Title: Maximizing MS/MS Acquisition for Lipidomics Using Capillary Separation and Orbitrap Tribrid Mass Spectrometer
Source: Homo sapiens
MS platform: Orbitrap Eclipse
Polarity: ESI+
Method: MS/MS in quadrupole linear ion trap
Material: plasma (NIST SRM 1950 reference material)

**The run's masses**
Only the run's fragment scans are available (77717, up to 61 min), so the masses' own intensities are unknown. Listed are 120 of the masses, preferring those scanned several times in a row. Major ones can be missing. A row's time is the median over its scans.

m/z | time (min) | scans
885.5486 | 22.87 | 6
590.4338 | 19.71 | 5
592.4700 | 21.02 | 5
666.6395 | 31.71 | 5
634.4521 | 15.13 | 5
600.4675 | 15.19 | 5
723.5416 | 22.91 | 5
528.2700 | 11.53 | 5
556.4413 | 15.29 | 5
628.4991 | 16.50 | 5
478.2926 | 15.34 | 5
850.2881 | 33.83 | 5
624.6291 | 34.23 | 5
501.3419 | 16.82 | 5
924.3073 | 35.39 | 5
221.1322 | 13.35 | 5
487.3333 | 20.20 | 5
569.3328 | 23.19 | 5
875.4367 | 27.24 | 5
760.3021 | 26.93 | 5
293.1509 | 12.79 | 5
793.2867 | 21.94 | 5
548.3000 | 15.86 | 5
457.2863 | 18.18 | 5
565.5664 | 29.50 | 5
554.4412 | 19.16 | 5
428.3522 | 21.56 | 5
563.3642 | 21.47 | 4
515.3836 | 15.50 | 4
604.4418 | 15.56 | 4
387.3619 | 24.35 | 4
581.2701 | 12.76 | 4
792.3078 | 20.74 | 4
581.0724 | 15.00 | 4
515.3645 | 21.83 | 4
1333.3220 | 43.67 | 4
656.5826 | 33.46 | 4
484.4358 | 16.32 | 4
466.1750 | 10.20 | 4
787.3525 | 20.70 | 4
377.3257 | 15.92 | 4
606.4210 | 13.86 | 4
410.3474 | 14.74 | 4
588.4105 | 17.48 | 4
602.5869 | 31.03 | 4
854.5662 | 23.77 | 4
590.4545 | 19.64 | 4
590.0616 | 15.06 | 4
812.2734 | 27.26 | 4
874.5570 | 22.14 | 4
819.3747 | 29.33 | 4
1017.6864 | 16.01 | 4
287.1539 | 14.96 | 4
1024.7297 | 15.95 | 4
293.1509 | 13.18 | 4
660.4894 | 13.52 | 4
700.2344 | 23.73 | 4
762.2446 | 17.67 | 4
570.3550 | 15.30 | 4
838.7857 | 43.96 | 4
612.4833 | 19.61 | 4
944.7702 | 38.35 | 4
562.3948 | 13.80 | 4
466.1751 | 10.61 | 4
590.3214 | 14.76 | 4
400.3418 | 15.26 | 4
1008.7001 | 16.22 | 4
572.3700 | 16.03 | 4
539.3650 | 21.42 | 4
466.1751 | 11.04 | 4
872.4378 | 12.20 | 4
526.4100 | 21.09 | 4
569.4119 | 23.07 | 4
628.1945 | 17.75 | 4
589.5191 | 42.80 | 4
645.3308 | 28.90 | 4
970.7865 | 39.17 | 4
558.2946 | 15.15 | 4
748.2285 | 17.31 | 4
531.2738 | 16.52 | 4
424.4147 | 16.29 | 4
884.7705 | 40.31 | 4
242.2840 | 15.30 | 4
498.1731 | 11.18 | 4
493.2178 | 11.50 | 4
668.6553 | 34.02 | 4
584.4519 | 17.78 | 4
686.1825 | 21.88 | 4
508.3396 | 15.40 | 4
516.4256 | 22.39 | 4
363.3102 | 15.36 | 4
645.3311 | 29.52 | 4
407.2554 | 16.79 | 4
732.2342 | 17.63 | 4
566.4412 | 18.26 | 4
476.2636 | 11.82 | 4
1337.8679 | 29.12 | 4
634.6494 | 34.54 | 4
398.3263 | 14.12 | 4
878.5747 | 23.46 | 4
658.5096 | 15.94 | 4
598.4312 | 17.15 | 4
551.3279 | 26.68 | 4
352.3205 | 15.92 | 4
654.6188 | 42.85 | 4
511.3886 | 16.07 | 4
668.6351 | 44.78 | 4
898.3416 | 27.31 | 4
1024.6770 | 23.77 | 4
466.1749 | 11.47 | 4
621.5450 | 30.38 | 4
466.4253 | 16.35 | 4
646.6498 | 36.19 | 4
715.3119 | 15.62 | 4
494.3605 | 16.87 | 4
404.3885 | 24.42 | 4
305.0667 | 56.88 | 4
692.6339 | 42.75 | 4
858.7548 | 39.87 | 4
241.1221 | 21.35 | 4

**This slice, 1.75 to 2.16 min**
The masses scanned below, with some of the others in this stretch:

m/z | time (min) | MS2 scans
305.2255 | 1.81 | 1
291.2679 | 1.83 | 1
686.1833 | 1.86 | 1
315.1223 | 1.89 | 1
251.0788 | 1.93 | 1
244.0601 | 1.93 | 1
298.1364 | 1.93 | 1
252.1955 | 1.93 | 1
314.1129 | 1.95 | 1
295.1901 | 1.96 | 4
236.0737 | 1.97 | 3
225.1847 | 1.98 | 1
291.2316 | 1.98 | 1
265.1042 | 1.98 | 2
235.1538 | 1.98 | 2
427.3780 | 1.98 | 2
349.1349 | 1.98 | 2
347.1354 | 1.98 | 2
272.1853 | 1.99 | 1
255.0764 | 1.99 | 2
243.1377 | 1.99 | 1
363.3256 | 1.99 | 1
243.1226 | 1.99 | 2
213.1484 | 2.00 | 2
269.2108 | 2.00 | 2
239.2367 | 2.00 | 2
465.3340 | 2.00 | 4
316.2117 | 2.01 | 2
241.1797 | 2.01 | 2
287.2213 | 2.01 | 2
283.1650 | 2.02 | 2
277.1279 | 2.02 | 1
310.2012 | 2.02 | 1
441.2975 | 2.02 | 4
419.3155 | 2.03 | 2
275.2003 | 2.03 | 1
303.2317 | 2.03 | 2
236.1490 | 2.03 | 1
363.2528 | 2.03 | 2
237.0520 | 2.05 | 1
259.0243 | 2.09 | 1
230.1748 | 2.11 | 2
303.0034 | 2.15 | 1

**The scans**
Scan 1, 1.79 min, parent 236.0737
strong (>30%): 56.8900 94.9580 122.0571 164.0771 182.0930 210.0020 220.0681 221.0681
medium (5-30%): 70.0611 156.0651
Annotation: Formula: undetermined. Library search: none.

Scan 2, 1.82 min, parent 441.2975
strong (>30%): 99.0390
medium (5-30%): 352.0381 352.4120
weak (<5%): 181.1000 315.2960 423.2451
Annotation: Ion formula probably C26H42NaO4+. Some main peaks are unassigned, so the spectrum may be mixed.

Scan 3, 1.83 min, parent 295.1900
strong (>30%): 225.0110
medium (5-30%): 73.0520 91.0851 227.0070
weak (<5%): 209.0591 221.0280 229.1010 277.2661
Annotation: Likely siloxane background ion. A better scan would help confirm this.

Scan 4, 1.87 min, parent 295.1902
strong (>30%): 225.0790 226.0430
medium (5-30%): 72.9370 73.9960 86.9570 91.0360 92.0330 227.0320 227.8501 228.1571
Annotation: Likely siloxane background ion. A better scan would help confirm this.

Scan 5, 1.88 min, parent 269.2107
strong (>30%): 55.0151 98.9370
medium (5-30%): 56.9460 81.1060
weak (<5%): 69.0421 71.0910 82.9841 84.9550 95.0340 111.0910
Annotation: Ion formula probably C16H29O3+. A better scan would help confirm this. Some main peaks are unassigned, so the spectrum may be mixed.

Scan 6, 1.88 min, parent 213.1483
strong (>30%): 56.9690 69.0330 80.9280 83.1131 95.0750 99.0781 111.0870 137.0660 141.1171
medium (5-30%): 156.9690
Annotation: Ion formula probably C12H21O3+. Some main peaks are unassigned, so the spectrum may be mixed.

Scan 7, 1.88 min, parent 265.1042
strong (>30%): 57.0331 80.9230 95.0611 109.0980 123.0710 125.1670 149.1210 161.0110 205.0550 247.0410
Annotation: Formula: undetermined. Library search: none.

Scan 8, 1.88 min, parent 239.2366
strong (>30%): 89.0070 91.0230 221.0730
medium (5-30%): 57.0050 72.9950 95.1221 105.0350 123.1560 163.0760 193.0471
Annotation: Formula: undetermined. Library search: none.

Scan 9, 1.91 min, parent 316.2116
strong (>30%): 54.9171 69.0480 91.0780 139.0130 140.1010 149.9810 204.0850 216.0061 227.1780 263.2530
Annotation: Formula: undetermined. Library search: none.

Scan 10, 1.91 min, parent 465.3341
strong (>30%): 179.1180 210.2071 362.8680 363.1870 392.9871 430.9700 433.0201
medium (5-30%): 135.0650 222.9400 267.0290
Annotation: Ion formula probably C26H50KO4+. This ion alone may not settle the call. Some main peaks are unassigned, so the spectrum may be mixed.

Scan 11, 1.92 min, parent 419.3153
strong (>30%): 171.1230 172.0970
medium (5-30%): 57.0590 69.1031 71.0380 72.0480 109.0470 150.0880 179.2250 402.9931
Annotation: Formula: undetermined. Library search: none.

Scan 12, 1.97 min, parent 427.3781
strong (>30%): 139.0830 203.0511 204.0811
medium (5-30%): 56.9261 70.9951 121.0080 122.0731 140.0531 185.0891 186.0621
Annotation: Composition C26H51O4+; not identified further. A better scan would help confirm this. Some main peaks are unassigned, so the spectrum may be mixed.

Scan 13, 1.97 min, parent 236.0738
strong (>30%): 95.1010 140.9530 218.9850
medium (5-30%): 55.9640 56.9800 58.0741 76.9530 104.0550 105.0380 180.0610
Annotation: Composition C12H14NO2S+; not identified further. A better scan would help confirm this. Some main peaks are unassigned, so the spectrum may be mixed.

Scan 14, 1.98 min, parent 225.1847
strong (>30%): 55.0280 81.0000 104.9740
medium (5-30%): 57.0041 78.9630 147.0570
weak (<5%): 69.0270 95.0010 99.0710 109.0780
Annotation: Composition C14H25O2+; not identified further. A better scan would help confirm this. Some main peaks are unassigned, so the spectrum may be mixed.

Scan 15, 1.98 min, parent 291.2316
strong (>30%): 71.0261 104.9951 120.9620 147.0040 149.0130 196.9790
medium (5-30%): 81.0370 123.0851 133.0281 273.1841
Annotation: Formula: undetermined. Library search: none.

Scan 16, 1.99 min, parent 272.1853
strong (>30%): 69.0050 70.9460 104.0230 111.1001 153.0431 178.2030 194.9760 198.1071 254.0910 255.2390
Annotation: Formula: undetermined. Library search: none.

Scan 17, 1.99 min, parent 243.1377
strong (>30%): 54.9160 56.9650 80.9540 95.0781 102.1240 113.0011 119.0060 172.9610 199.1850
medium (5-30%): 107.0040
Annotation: Formula: undetermined. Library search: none.

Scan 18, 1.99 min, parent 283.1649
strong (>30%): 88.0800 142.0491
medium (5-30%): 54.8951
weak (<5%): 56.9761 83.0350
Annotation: Ion formula probably C14H23N2O4+. A better scan would help confirm this.
Assigned peaks:
- 142.0491 C6H8NO3+

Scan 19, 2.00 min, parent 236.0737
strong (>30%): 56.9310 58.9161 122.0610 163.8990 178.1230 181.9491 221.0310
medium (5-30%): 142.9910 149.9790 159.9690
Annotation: Composition C12H14NO2S+; not identified further. A better scan would help confirm this. Some main peaks are unassigned, so the spectrum may be mixed.

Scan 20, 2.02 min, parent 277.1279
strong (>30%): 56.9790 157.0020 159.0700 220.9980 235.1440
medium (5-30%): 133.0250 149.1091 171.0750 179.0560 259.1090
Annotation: Formula: undetermined. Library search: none.

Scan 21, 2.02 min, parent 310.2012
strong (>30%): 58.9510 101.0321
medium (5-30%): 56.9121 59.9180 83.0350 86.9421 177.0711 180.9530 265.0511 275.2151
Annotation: Ion formula probably C17H28NO4+. A better scan would help confirm this. Some main peaks are unassigned, so the spectrum may be mixed.

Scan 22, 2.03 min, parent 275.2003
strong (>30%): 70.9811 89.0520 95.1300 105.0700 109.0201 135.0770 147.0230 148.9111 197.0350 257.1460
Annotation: Formula: undetermined. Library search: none.

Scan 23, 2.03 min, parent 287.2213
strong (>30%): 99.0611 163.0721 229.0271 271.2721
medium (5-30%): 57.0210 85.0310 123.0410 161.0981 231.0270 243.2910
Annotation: Ion formula probably C16H31O4+. A better scan would help confirm this. Some main peaks are unassigned, so the spectrum may be mixed.

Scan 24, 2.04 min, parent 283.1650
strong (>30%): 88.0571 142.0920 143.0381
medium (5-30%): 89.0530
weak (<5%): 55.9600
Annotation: Ion formula probably C14H23N2O4+. A better scan would help confirm this. Some main peaks are unassigned, so the spectrum may be mixed.

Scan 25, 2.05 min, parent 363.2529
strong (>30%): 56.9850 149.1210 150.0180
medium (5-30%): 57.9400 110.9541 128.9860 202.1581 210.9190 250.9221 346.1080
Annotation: Ion formula probably C22H35O4+. Some main peaks are unassigned, so the spectrum may be mixed.

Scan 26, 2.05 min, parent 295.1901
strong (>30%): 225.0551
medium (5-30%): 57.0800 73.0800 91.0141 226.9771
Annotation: Likely siloxane background ion. A better scan would help confirm this.

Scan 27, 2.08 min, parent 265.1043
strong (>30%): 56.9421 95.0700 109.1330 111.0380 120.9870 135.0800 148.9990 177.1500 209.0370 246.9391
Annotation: Ion formula probably C12H18NaO5+. This ion alone may not settle the call. Some main peaks are unassigned, so the spectrum may be mixed.

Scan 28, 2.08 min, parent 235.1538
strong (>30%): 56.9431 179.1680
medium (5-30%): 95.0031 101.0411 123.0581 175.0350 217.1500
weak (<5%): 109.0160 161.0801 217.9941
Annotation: Composition C11H23O5+; not identified further. A better scan would help confirm this.

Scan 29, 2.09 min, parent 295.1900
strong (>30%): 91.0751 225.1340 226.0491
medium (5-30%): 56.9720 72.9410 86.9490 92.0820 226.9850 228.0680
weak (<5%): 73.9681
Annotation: Likely siloxane background ion. A better scan would help confirm this.

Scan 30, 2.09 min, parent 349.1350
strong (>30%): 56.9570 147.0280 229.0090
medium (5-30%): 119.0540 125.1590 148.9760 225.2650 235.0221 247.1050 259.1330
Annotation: Ion formula probably C22H22O2P+. A better scan would help confirm this. Some main peaks are unassigned, so the spectrum may be mixed.

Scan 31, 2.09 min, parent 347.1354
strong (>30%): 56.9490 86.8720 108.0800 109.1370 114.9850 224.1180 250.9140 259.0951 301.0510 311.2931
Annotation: Formula: undetermined. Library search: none.

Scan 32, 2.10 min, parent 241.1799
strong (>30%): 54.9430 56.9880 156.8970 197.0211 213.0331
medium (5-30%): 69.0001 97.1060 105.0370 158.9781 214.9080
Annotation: Formula: undetermined. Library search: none.

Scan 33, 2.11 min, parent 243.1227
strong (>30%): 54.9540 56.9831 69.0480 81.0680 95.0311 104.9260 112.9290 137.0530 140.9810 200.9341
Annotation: Ion formula probably C12H19O5+. This ion alone may not settle the call. Some main peaks are unassigned, so the spectrum may be mixed.

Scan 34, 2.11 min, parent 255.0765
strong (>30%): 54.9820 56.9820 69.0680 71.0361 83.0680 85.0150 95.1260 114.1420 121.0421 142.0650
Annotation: Formula: undetermined. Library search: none.

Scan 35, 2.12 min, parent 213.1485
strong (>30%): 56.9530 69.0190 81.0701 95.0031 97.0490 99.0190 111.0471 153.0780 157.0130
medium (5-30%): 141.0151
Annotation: Formula: undetermined. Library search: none.

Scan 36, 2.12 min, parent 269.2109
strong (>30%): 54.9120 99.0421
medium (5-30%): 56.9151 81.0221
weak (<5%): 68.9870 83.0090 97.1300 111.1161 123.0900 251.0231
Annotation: Composition C16H29O3+; not identified further. A better scan would help confirm this. Some main peaks are unassigned, so the spectrum may be mixed.

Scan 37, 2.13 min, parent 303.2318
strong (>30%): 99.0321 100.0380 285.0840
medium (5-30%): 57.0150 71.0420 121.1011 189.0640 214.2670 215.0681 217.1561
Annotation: Ion formula probably C20H31O2+. Some main peaks are unassigned, so the spectrum may be mixed.

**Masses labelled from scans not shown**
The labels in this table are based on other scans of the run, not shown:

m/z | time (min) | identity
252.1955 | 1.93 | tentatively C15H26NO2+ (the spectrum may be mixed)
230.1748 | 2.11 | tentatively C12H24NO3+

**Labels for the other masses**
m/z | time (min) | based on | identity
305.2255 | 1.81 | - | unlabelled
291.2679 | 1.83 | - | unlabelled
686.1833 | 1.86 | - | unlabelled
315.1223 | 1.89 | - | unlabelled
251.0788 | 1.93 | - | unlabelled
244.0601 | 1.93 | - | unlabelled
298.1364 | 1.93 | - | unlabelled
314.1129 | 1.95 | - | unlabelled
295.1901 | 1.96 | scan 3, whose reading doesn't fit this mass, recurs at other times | unlabelled (perhaps background, or a peak's tail)
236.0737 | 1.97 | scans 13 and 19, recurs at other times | probably C12H14NO2S+ (the spectrum may be mixed) (perhaps background, or a peak's tail)
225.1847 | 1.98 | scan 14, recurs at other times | probably C14H25O2+ (the spectrum may be mixed) (perhaps background, or a peak's tail)
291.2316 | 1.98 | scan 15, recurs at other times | unlabelled (perhaps background, or a peak's tail)
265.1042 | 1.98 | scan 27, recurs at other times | tentatively C12H18NaO5+ (the spectrum may be mixed) (perhaps background, or a peak's tail)
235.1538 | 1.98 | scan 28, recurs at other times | probably C11H23O5+ (perhaps background, or a peak's tail)
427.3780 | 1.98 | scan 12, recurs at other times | probably C26H51O4+ (the spectrum may be mixed) (perhaps background, or a peak's tail)
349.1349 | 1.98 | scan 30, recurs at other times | tentatively C22H22O2P+ (the spectrum may be mixed) (perhaps background, or a peak's tail)
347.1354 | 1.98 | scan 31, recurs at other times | unlabelled (perhaps background, or a peak's tail)
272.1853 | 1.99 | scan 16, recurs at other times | unlabelled (perhaps background, or a peak's tail)
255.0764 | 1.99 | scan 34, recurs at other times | unlabelled (perhaps background, or a peak's tail)
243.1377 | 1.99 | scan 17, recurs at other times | unlabelled (perhaps background, or a peak's tail)
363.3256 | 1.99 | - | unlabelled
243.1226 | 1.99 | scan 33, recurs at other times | tentatively C12H19O5+ (the spectrum may be mixed) (perhaps background, or a peak's tail)
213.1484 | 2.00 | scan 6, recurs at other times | tentatively C12H21O3+ (the spectrum may be mixed) (perhaps background, or a peak's tail)
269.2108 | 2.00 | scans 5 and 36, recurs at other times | tentatively C16H29O3+ (the spectrum may be mixed) (perhaps background, or a peak's tail)
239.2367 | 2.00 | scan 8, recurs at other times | unlabelled (perhaps background, or a peak's tail)
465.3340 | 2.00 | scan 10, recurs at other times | tentatively C26H50KO4+ (the spectrum may be mixed) (perhaps background, or a peak's tail)
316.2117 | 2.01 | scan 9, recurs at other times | unlabelled (perhaps background, or a peak's tail)
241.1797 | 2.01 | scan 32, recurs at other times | unlabelled (perhaps background, or a peak's tail)
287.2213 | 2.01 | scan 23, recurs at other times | tentatively C16H31O4+ (the spectrum may be mixed) (perhaps background, or a peak's tail)
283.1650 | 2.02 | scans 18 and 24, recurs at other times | tentatively C14H23N2O4+ (perhaps background, or a peak's tail)
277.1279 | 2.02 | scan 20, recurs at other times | unlabelled (perhaps background, or a peak's tail)
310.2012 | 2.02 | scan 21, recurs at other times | tentatively C17H28NO4+ (the spectrum may be mixed) (perhaps background, or a peak's tail)
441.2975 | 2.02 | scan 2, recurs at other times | tentatively C26H42NaO4+ (the spectrum may be mixed) (perhaps background, or a peak's tail)
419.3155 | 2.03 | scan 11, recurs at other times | unlabelled (perhaps background, or a peak's tail)
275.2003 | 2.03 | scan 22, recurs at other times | unlabelled (perhaps background, or a peak's tail)
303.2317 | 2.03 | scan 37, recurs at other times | tentatively C20H31O2+ (the spectrum may be mixed) (perhaps background, or a peak's tail)
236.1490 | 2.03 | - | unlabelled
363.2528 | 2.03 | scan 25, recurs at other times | tentatively C22H35O4+ (the spectrum may be mixed) (perhaps background, or a peak's tail)
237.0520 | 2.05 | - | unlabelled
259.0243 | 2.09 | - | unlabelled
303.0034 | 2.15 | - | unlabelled